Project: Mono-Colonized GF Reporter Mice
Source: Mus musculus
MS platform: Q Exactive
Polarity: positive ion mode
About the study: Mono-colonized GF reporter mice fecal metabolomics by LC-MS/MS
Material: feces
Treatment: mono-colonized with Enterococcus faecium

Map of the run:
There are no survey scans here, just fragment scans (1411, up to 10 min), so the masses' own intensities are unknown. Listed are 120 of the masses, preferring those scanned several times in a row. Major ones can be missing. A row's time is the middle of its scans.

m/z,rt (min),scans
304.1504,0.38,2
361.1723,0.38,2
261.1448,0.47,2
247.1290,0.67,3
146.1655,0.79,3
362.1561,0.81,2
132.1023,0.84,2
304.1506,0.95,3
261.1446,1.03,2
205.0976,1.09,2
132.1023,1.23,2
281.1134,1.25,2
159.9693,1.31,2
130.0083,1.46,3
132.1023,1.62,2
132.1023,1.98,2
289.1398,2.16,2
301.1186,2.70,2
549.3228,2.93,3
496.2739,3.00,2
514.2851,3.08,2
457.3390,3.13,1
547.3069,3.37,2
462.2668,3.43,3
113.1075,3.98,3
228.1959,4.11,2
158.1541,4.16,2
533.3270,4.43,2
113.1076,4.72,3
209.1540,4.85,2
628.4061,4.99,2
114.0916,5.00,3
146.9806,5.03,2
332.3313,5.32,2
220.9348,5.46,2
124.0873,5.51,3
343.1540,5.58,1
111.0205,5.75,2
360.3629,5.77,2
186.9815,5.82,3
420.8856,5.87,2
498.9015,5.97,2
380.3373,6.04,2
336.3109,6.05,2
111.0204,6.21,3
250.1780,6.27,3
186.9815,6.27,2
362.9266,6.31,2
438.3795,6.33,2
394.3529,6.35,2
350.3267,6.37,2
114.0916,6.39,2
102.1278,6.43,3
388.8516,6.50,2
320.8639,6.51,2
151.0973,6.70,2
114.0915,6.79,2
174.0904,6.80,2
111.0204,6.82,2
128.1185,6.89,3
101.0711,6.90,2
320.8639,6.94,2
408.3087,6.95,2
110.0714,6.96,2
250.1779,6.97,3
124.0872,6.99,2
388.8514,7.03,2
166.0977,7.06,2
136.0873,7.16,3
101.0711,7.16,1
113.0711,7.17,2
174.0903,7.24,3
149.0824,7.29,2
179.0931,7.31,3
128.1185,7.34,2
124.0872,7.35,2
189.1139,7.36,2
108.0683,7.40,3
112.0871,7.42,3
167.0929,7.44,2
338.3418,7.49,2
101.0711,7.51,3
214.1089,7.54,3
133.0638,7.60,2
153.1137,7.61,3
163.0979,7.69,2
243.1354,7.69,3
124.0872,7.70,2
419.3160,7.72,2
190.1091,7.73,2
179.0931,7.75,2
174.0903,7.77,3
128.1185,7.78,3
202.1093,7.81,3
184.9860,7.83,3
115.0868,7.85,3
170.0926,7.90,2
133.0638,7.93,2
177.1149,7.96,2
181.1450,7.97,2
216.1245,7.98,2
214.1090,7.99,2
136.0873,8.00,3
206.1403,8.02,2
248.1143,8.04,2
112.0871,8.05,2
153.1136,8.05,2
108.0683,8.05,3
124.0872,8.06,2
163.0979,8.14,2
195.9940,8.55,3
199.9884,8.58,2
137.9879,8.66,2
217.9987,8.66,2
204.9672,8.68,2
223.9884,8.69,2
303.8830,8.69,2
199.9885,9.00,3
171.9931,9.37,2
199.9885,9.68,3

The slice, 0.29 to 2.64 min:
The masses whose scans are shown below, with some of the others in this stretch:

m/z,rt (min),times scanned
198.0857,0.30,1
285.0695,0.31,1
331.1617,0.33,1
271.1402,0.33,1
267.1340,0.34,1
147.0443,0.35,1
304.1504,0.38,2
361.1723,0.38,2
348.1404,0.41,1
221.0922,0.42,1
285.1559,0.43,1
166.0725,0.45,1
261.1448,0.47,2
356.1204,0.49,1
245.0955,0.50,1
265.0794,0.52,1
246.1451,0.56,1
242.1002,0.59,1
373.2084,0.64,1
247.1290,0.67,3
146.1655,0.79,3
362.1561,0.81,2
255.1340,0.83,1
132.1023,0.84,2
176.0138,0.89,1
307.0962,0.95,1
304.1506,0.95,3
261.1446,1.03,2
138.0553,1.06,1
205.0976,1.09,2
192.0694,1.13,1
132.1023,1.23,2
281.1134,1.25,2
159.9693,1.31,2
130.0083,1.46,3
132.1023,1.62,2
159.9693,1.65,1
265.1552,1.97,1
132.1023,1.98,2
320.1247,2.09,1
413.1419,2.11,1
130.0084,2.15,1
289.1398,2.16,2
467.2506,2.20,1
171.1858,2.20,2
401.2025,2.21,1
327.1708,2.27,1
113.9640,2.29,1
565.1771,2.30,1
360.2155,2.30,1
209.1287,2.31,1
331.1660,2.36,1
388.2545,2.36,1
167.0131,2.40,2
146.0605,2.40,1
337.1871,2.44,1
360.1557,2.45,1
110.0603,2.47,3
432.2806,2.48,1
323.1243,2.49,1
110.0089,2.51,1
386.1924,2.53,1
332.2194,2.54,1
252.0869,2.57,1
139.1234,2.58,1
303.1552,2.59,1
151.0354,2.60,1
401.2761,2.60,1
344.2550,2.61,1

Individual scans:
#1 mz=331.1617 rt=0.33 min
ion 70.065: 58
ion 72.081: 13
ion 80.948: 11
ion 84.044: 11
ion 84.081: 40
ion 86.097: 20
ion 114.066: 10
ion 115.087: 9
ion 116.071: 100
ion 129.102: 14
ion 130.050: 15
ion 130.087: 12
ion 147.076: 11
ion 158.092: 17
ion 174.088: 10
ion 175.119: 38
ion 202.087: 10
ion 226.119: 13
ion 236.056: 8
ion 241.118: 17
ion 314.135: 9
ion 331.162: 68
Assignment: Ion C13H23N4O6+, likely [M+H]+ of C13H22N4O6; structure open.
Peak assignments: 70.065 C4H8N+ | 72.081 C4H10N+ | 84.044 C4H6NO+ | 84.081 C5H10N+ | 86.097 C5H12N+ | 114.066 C4H8N3O+ | 115.087 C5H11N2O+ | 116.071 C5H10NO2+ | 129.102 C6H13N2O+ | 130.050 C5H8NO3+ | 130.087 C6H12NO2+ | 147.076 C5H11N2O3+ | 158.092 C6H12N3O2+ | 174.088 C6H12N3O3+ | 175.119 C6H15N4O2+ | 202.087 C12H12NO2+ | 226.119 C10H16N3O3+ | 241.118 C11H17N2O4+ loss of C2H6N2O2 | 314.135 C13H20N3O6+ loss of NH3 | 331.162 C13H23N4O6+ (precursor)

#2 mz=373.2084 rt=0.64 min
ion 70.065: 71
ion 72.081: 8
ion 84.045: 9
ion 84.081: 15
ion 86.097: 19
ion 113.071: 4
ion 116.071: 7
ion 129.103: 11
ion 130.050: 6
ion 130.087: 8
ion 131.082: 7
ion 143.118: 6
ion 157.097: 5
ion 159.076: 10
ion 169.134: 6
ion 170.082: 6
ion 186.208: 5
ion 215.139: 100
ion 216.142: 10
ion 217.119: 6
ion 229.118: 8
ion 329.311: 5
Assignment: Ion C16H29N4O6+, likely [M+H]+ of C16H28N4O6; structure open.
Structure candidates for C16H28N4O6 [M+H]+, most likely first: CC(NC(=O)C(N)CO)C(=O)N1CCCC1C(=O)NC(C(=O)O)C(C)C (in silico): 0.06 | CC(N)C(=O)NC(CO)C(=O)N1CCCC1C(=O)NC(C(=O)O)C(C)C (in silico): 0.06 | something else: 0.88
Peak assignments: 70.065 C4H8N+ | 72.081 C4H10N+ | 84.045 C4H6NO+ | 84.081 C5H10N+ | 86.097 C5H12N+ | 113.071 C5H9N2O+ | 116.071 C5H10NO2+ | 129.103 C6H13N2O+ | 130.050 C5H8NO3+ | 130.087 C6H12NO2+ | 131.082 C5H11N2O2+ | 143.118 C7H15N2O+ | 157.097 C7H13N2O2+ | 159.076 C6H11N2O3+ | 169.134 C9H17N2O+ | 170.082 C8H12NO3+ | 215.139 C10H19N2O3+ | 217.119 C9H17N2O4+ | 229.118 C10H17N2O4+

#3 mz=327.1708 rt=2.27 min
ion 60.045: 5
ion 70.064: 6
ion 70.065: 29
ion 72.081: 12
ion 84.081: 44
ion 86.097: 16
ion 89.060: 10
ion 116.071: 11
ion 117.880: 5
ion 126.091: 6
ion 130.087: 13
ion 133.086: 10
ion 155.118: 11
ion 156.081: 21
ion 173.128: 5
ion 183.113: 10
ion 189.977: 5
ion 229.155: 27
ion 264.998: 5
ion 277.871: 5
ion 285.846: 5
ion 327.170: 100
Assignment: Ion formula probably C19H23N2O3+. Another ion of the same compound would help confirm this.
Peak assignments: 60.045 C2H6NO+ | 70.065 C4H8N+ | 72.081 C4H10N+ | 84.081 C5H10N+ | 86.097 C5H12N+ | 116.071 C5H10NO2+ | 126.091 C7H12NO+ | 130.087 C6H12NO2+ | 155.118 C8H15N2O+ | 156.081 C11H10N+ | 173.128 C8H17N2O2+ | 183.113 C9H15N2O2+ | 327.170 C19H23N2O3+ (precursor)

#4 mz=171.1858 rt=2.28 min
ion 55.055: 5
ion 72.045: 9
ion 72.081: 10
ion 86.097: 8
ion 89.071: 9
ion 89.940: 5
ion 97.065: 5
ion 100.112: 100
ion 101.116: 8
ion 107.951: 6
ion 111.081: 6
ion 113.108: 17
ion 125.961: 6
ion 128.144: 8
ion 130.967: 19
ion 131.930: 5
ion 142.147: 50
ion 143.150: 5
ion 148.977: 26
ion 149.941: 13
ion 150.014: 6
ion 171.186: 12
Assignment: Ion C10H23N2+, likely [M+H]+ of C10H22N2; structure open.
Structure candidates for C10H22N2 [M+H]+, most likely first: N,N,N',N'-tetraethylethene-1,2-diamine, CCN(C=CN(CC)CC)CC: 0.17 | something else: 0.83
Peak assignments: 55.055 C4H7+ | 72.081 C4H10N+ loss of C6H13N | 86.097 C5H12N+ loss of C5H11N | 100.112 C6H14N+ loss of C4H9N | 113.108 C6H13N2+ loss of C4H10 | 128.144 C8H18N+ loss of C2H5N | 171.186 C10H23N2+ (precursor)

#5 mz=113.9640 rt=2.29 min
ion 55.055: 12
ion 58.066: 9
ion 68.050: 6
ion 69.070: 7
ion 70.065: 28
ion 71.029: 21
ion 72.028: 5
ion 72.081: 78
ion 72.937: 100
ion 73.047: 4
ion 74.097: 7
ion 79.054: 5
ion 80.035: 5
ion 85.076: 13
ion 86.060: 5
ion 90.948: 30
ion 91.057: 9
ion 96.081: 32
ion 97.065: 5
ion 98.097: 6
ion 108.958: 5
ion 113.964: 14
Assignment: Likely iron adduct ion: FeC2H4NO+. This scan alone may not settle the call.

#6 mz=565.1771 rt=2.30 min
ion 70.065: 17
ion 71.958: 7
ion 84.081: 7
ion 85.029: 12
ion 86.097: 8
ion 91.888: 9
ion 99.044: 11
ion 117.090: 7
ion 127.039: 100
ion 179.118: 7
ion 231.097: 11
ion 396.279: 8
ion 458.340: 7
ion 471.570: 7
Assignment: Low-mass fragments fit 127.039 C6H7O3+, 99.044 C5H7O2+, 86.097 C5H12N+, 85.029 C4H5O2+, 84.081 C5H10N+, 70.065 C4H8N+.

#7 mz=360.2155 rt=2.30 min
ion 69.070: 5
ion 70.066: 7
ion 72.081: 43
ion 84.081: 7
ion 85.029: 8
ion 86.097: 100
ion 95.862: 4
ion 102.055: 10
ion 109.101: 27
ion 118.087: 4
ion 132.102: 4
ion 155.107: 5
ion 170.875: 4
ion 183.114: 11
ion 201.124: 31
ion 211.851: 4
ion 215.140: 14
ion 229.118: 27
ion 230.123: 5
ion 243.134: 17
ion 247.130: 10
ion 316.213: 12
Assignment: [M+H]+ of C16H29N3O6; a weak lead is Ile-Glu-Val, CCC(C)C(N)C(=O)NC(CCC(=O)O)C(=O)NC(C(=O)O)C(C)C or something close to it.
Structure candidates for C16H29N3O6 [M+H]+, most likely first: Ile-Glu-Val, CCC(C)C(N)C(=O)NC(CCC(=O)O)C(=O)NC(C(=O)O)C(C)C: 0.43 | Leu-Glu-Val, CC(C)CC(N)C(=O)NC(CCC(=O)O)C(=O)NC(C(=O)O)C(C)C: 0.09 | something else: 0.48
Peak assignments: 69.070 C5H9+ | 70.066 C4H8N+ | 72.081 C4H10N+ | 84.081 C5H10N+ | 85.029 C4H5O2+ | 86.097 C5H12N+ | 102.055 C4H8NO2+ | 109.101 C8H13+ | 132.102 C6H14NO2+ | 155.107 C9H15O2+ | 183.114 C9H15N2O2+ | 201.124 C9H17N2O3+ | 215.140 C10H19N2O3+ | 229.118 C10H17N2O4+ | 243.134 C11H19N2O4+ | 247.130 C10H19N2O5+

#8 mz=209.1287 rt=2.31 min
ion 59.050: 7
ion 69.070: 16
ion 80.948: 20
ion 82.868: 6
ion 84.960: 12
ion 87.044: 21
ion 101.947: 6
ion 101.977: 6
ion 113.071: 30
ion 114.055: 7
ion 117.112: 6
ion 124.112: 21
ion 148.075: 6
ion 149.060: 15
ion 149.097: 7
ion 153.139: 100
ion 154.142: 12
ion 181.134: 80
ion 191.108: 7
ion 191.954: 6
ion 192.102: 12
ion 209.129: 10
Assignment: Ion formula probably C11H17N2O2+.
Peak assignments: 59.050 C3H7O+ | 69.070 C5H9+ | 87.044 C4H7O2+ | 113.071 C5H9N2O+ loss of C6H8O | 114.055 C5H8NO2+ loss of C6H9N | 124.112 C8H14N+ loss of C3H3NO2 | 149.060 C9H9O2+ loss of C2H8N2 | 149.097 C10H13O+ loss of CH4N2O | 153.139 C9H17N2+ loss of C2O2 | 181.134 C10H17N2O+ loss of CO | 192.102 C11H14NO2+ loss of NH3 | 209.129 C11H17N2O2+ (precursor)

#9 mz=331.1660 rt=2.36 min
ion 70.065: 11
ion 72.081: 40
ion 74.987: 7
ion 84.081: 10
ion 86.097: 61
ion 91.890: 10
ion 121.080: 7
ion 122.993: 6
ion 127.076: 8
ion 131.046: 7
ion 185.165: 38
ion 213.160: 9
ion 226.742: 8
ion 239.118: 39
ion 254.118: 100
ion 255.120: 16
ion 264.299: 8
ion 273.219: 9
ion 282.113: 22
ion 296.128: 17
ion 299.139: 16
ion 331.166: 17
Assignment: Candidate ion formulas, none certain: C18H23N2O4+, score 0.50. The first would be C18H22N2O4 as [M+H]+. Assuming C18H23N2O4+: fragments: 299.139 C17H19N2O3+, 296.128 C18H18NO3+, 282.113 C17H16NO3+, 254.118 C16H16NO2+, 239.118 C15H15N2O+, 131.046 C4H7N2O3+, 127.076 C7H11O2+, 86.097 C5H12N+, 84.081 C5H10N+, 72.081 C4H10N+, 70.065 C4H8N+. Losses from the precursor: CH4O to 299.139, H2O + NH3 to 296.128.

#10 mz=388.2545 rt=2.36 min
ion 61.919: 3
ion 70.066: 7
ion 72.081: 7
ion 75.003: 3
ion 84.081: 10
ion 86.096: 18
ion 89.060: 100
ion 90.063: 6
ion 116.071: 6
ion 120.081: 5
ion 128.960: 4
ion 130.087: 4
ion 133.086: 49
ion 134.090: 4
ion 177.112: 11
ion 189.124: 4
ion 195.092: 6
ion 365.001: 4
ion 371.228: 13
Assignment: [M+NH4]+ of C16H34O9, probably Octaethylene glycol, OCCOCCOCCOCCOCCOCCOCCOCCO.
Structure candidates for C16H34O9 [M+NH4]+, most likely first: Octaethylene glycol, OCCOCCOCCOCCOCCOCCOCCOCCO: 0.88 | something else: 0.12
Peak assignments: 89.060 C4H9O2+ from *CCOCCO | 133.086 C6H13O3+ from *CCOCCOCCO | 177.112 C8H17O4+ from *CCOCCOCCOCCO | 371.228 C16H35O9+ loss of NH3

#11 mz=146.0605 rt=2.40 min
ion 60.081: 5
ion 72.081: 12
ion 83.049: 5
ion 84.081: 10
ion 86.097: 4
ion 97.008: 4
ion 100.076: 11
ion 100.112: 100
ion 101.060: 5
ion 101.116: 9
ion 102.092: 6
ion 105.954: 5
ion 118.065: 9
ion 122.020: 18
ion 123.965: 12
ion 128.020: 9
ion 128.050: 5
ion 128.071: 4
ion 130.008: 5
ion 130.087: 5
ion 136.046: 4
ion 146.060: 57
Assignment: Ion formula C9H8NO+; adduct and structure open. This scan alone may not settle the call. Some main peaks are unassigned, so the spectrum may be mixed.

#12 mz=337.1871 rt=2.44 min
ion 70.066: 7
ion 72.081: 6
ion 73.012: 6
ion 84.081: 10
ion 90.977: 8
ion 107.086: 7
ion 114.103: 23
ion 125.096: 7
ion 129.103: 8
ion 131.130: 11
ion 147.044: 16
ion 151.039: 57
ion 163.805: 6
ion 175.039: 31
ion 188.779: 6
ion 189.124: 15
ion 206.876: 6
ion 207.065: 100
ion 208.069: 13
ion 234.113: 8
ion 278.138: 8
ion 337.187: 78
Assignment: Likely Sinapoylagmatine, COc1cc(C=CC(=O)NCCCCN=C(N)N)cc(OC)c1O or a close isomer (C16H24N4O4, [M+H]+).
Structure candidates for C16H24N4O4 [M+H]+, most likely first: Sinapoylagmatine, COc1cc(C=CC(=O)NCCCCN=C(N)N)cc(OC)c1O: 0.41 | something else: 0.59
Peak assignments: 70.066 C4H8N+ | 72.081 C4H10N+ | 84.081 C5H10N+ | 107.086 C8H11+ | 114.103 C5H12N3+ | 125.096 C8H13O+ | 129.103 C6H13N2O+ | 131.130 C5H15N4+ | 147.044 C9H7O2+ | 151.039 C8H7O3+ | 175.039 C10H7O3+ | 189.124 C8H17N2O3+ | 207.065 C11H11O4+ | 234.113 C13H16NO3+ | 278.138 C15H20NO4+ loss of CH5N3 | 337.187 C16H25N4O4+ (precursor)

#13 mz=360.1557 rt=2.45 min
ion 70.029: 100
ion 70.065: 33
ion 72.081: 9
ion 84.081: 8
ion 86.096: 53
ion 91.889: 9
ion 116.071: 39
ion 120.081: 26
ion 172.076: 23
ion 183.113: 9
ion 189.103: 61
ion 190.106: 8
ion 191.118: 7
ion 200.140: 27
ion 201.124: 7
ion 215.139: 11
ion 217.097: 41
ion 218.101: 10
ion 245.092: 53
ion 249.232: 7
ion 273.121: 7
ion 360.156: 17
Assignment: Ion formula probably C18H22N3O5+. Another ion of the same compound would help confirm this.
Peak assignments: 70.029 C3H4NO+ | 70.065 C4H8N+ | 72.081 C4H10N+ | 84.081 C5H10N+ | 86.096 C5H12N+ | 116.071 C5H10NO2+ | 120.081 C8H10N+ | 172.076 C11H10NO+ | 183.113 C9H15N2O2+ | 189.103 C11H13N2O+ | 191.118 C11H15N2O+ | 201.124 C9H17N2O3+ | 217.097 C12H13N2O2+ | 245.092 C13H13N2O3+ | 360.156 C18H22N3O5+ (precursor)

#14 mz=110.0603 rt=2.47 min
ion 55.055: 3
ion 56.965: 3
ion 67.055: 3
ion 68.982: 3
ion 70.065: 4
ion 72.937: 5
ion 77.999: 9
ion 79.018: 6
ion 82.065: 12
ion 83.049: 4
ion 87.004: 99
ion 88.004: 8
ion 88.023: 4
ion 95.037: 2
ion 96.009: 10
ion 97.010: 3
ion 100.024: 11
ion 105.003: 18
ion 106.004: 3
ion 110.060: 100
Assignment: Ion formula C6H8NO+; adduct and structure open. This scan alone may not settle the call. Some main peaks are unassigned, so the spectrum may be mixed.

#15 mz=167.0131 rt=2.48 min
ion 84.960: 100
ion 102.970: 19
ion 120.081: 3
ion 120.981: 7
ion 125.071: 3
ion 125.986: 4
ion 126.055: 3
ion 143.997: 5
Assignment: Likely inorganic or metal-containing ion.

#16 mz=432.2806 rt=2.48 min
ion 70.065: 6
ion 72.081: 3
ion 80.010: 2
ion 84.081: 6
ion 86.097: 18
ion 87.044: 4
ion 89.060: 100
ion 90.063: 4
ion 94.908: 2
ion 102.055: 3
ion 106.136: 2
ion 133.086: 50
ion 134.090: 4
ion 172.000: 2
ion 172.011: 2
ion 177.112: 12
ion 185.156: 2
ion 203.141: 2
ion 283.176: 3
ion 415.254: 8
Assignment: [M+NH4]+ of C18H38O10, probably Nonaethylene glycol, OCCOCCOCCOCCOCCOCCOCCOCCOCCO.
Structure candidates for C18H38O10 [M+NH4]+, most likely first: Nonaethylene glycol, OCCOCCOCCOCCOCCOCCOCCOCCOCCO: 0.85 | something else: 0.15
Peak assignments: 89.060 C4H9O2+ from *CCOCCO | 133.086 C6H13O3+ from *CCOCCOCCO | 177.112 C8H17O4+ from *CCOCCOCCOCCO | 415.254 C18H39O10+ loss of NH3

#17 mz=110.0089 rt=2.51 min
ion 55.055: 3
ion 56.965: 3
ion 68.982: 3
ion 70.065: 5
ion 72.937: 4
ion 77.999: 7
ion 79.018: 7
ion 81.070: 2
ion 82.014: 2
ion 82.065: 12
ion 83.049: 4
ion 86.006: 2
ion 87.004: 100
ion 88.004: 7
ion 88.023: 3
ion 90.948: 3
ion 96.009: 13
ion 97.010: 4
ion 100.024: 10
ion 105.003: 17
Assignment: Likely magnesium adduct ion: MgC3H4NO2+.

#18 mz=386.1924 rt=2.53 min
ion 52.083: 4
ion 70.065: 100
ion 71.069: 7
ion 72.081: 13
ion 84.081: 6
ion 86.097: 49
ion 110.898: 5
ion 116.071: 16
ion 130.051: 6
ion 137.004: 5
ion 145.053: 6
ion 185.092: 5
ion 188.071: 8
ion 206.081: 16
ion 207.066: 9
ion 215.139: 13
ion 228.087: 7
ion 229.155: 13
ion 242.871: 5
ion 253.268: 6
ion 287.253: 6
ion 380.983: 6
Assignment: Ion formula probably C17H28N3O7+. Another ion of the same compound would help confirm this.
Peak assignments: 70.065 C4H8N+ | 72.081 C4H10N+ | 84.081 C5H10N+ | 86.097 C5H12N+ | 116.071 C5H10NO2+ | 130.051 C5H8NO3+ | 185.092 C8H13N2O3+ | 188.071 C11H10NO2+ | 206.081 C11H12NO3+ | 207.066 C11H11O4+ | 215.139 C10H19N2O3+ | 228.087 C10H14NO5+ | 229.155 C11H21N2O3+

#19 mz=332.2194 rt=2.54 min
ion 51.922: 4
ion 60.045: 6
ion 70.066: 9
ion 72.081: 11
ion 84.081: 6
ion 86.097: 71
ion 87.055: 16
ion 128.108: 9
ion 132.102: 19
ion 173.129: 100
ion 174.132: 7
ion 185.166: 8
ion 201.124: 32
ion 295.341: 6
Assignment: Ion C15H30N3O5+, likely [M+H]+ of C15H29N3O5; structure open. Likely class: Carboxylic acids and derivatives.
Structure candidates for C15H29N3O5 [M+H]+, most likely first: Ser-Ile-Ile, CCC(C)C(NC(=O)C(NC(=O)C(N)CO)C(C)CC)C(=O)O: 0.16 | Ser-Ile-Leu, CCC(C)C(NC(=O)C(N)CO)C(=O)NC(CC(C)C)C(=O)O: 0.10 | Ser-Leu-Leu, CC(C)CC(NC(=O)C(CC(C)C)NC(=O)C(N)CO)C(=O)O: 0.04 | Ser-Leu-Ile, CCC(C)C(NC(=O)C(CC(C)C)NC(=O)C(N)CO)C(=O)O: 0.04 | something else: 0.66
Peak assignments: 60.045 C2H6NO+ | 70.066 C4H8N+ | 72.081 C4H10N+ | 84.081 C5H10N+ | 86.097 C5H12N+ | 87.055 C3H7N2O+ | 128.108 C7H14NO+ | 132.102 C6H14NO2+ | 173.129 C8H17N2O2+ | 185.166 C10H21N2O+ | 201.124 C9H17N2O3+

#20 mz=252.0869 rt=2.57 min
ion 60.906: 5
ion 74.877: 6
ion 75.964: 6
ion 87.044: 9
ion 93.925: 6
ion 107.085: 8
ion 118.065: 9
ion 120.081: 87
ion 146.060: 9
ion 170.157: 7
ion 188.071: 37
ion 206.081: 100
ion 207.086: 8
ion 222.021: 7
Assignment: [M+H]+ of C12H13NO5, probably n-carboxyacetyl-d-phenylalanine, O=C(O)CC(=O)NC(Cc1ccccc1)C(=O)O.
Structure candidates for C12H13NO5 [M+H]+, most likely first: n-carboxyacetyl-d-phenylalanine, O=C(O)CC(=O)NC(Cc1ccccc1)C(=O)O: 0.73 | something else: 0.27
Peak assignments: 87.044 C4H7O2+ | 107.085 C8H11+ | 118.065 C8H8N+ | 120.081 C8H10N+ phenylalanine immonium | 146.060 C9H8NO+ | 188.071 C11H10NO2+ loss of CH2O2 + H2O | 206.081 C11H12NO3+ loss of CH2O2

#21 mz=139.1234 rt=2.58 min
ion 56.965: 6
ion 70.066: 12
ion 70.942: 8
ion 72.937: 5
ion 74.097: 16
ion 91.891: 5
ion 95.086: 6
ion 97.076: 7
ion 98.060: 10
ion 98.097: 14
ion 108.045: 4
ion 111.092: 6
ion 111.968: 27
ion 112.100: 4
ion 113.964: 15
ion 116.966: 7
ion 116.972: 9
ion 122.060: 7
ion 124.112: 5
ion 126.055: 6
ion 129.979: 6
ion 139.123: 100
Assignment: Ion formula probably C8H15N2+. This spectrum alone may not be enough to confirm it.

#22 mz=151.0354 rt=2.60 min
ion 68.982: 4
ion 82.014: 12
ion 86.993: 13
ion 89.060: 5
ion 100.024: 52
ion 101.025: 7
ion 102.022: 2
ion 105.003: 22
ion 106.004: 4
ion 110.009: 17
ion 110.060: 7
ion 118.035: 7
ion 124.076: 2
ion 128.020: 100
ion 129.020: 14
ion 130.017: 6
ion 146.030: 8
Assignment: Likely magnesium adduct ion: MgC5H7N2O2+.

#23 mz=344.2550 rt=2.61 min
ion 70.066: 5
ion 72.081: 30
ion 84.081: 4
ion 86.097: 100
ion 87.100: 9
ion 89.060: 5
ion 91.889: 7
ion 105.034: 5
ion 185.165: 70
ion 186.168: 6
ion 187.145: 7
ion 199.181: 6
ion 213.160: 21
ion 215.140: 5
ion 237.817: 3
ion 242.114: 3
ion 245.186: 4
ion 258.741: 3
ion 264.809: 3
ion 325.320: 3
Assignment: Ion C17H34N3O4+, likely [M+H]+ of C17H33N3O4; structure open.
Structure candidates for C17H33N3O4 [M+H]+, most likely first: Val-Ile-Ile, CCC(C)C(NC(=O)C(NC(=O)C(N)C(C)C)C(C)CC)C(=O)O: 0.06 | Val-Ile-Leu, CCC(C)C(NC(=O)C(N)C(C)C)C(=O)NC(CC(C)C)C(=O)O: 0.04 | Val-Leu-Ile, CCC(C)C(NC(=O)C(CC(C)C)NC(=O)C(N)C(C)C)C(=O)O: 0.03 | something else: 0.87
Peak assignments: 70.066 C4H8N+ | 72.081 C4H10N+ | 86.097 C5H12N+ | 105.034 C7H5O+ | 185.165 C10H21N2O+ | 187.145 C9H19N2O2+ | 199.181 C11H23N2O+ | 213.160 C11H21N2O2+ | 215.140 C10H19N2O3+

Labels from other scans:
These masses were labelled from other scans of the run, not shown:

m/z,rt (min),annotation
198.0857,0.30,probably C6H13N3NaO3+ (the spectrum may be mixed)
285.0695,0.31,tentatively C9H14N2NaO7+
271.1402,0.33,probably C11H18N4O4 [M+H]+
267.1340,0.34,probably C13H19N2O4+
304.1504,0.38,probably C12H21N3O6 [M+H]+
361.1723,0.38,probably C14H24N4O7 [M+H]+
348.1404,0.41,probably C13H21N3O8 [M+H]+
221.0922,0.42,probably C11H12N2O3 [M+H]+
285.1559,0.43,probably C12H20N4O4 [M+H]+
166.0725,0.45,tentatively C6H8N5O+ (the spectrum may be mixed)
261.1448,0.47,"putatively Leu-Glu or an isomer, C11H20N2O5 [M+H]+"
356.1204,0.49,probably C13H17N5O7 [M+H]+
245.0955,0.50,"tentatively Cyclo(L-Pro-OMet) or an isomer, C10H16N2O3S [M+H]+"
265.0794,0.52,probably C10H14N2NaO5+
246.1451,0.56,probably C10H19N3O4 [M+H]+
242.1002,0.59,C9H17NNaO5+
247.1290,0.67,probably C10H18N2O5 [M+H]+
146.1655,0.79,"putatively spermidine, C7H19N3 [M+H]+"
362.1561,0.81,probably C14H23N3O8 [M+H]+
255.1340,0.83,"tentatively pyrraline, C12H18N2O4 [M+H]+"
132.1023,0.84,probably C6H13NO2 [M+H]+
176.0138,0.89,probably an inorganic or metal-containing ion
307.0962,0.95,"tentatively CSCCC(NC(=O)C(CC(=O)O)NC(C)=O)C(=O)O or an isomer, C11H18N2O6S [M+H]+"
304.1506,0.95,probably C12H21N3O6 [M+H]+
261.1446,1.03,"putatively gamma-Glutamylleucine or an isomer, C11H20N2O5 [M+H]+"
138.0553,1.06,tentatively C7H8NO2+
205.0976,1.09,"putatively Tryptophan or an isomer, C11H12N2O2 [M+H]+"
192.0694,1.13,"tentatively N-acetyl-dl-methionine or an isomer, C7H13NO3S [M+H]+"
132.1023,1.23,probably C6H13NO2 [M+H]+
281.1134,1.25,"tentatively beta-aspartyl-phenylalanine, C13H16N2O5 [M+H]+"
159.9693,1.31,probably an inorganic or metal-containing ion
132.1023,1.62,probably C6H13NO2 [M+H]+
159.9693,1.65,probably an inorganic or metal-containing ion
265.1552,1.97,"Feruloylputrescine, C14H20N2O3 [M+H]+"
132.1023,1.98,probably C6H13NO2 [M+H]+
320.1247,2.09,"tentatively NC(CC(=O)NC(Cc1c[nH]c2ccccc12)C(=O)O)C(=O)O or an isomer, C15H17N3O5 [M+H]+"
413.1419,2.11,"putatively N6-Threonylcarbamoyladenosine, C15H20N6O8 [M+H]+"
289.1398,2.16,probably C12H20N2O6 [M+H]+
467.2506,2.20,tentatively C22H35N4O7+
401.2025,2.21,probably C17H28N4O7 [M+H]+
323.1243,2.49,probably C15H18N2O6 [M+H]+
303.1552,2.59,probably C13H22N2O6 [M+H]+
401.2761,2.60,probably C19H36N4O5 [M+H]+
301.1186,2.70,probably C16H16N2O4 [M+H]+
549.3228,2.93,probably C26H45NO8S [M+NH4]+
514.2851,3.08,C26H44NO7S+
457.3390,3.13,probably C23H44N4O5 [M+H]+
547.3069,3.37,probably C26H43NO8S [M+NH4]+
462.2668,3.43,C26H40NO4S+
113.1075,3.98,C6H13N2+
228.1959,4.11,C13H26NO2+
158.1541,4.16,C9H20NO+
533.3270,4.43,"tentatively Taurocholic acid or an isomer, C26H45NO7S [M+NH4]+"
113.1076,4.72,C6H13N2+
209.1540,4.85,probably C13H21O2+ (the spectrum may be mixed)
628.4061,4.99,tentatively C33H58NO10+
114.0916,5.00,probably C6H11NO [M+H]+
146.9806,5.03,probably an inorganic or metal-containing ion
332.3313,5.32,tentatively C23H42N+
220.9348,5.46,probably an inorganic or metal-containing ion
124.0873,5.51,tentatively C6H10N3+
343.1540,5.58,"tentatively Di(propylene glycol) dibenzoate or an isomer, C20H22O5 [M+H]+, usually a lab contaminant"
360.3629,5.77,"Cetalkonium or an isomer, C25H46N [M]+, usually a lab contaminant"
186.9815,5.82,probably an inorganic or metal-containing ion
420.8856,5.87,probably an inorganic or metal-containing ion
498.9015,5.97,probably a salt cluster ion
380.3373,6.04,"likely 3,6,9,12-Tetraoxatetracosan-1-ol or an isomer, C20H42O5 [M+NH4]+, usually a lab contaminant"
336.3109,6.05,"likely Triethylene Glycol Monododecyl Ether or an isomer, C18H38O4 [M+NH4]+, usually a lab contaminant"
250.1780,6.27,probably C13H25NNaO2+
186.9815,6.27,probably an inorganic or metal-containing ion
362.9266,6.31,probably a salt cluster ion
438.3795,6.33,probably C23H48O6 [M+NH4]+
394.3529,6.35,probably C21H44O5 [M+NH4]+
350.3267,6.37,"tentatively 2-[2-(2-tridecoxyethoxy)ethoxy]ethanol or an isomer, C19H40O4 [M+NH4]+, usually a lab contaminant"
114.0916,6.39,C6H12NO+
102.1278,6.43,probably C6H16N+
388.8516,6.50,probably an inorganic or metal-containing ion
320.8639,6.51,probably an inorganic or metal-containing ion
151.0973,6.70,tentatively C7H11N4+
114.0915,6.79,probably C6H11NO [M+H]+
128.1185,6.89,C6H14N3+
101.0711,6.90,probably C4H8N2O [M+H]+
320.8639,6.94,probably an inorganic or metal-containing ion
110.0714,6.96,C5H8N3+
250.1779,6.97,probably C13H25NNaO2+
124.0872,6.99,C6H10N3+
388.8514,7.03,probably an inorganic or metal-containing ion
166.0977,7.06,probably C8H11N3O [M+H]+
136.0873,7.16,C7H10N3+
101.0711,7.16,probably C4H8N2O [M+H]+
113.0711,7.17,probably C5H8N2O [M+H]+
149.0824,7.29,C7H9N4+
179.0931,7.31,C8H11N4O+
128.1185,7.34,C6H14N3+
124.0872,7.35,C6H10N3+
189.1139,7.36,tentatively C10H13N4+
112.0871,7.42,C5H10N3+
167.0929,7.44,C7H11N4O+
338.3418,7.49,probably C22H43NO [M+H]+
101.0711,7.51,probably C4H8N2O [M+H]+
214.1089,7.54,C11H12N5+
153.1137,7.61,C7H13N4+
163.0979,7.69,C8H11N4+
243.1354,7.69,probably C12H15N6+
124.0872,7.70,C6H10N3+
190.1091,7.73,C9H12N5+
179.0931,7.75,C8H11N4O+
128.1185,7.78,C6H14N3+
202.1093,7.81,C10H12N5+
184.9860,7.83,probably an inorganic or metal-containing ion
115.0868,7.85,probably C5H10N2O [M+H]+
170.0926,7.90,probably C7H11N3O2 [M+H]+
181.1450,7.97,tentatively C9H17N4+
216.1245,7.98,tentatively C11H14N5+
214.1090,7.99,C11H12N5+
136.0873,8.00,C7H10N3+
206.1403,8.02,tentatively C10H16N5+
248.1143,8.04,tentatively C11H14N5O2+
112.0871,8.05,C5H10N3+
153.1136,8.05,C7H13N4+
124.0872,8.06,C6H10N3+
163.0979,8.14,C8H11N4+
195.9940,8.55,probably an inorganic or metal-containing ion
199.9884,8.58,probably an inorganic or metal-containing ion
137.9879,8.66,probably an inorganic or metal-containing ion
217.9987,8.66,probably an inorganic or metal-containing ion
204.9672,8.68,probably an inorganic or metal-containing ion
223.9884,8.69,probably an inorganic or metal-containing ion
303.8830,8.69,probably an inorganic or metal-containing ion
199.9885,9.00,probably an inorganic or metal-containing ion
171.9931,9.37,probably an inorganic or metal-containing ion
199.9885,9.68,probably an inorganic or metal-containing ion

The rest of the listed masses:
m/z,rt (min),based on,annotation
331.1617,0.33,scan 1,probably C13H22N4O6 [M+H]+
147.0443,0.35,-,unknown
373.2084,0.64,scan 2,probably C16H28N4O6 [M+H]+
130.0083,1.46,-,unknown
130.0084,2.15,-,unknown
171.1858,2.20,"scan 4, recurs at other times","probably C10H22N2 [M+H]+ (perhaps background, or a peak's tail)"
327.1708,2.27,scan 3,tentatively C19H23N2O3+
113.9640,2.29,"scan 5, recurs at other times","probably an iron adduct ion (perhaps background, or a peak's tail)"
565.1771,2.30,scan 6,unknown
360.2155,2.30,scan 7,"tentatively Ile-Glu-Val or an isomer, C16H29N3O6 [M+H]+"
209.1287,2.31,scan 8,tentatively C11H17N2O2+
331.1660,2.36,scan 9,unknown
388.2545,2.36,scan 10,"likely Octaethylene glycol, C16H34O9 [M+NH4]+, usually a lab contaminant"
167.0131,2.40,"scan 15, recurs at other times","probably an inorganic or metal-containing ion (perhaps background, or a peak's tail)"
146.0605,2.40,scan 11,probably C9H8NO+ (the spectrum may be mixed)
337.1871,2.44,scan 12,"likely Sinapoylagmatine or an isomer, C16H24N4O4 [M+H]+"
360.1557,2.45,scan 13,tentatively C18H22N3O5+
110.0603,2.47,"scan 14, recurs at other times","probably C6H8NO+ (the spectrum may be mixed) (perhaps background, or a peak's tail)"
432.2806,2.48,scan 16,"likely Nonaethylene glycol, C18H38O10 [M+NH4]+, usually a lab contaminant"
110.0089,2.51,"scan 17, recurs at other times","probably a magnesium adduct ion (perhaps background, or a peak's tail)"
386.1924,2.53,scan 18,tentatively C17H28N3O7+
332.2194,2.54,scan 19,probably C15H29N3O5 [M+H]+
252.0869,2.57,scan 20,"likely n-carboxyacetyl-d-phenylalanine, C12H13NO5 [M+H]+"
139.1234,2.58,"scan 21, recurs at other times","tentatively C8H15N2+ (perhaps background, or a peak's tail)"
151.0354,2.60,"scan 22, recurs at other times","probably a magnesium adduct ion (perhaps background, or a peak's tail)"
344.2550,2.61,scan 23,probably C17H33N3O4 [M+H]+
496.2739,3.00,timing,probably [M+H-2H2O]+ of the molecule that gives 549.3228 (C26H45NO8S)
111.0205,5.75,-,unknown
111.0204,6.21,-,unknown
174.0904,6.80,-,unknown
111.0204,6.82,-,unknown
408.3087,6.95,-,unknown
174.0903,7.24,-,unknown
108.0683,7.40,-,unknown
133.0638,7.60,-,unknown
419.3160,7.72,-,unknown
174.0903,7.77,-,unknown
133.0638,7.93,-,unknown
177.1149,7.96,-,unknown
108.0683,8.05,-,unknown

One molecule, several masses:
- At 2.93 min, 2 masses probably come from one molecule, C26H45NO8S: 549.3228 [M+NH4]+ and 496.2739 [M+H-2H2O]+.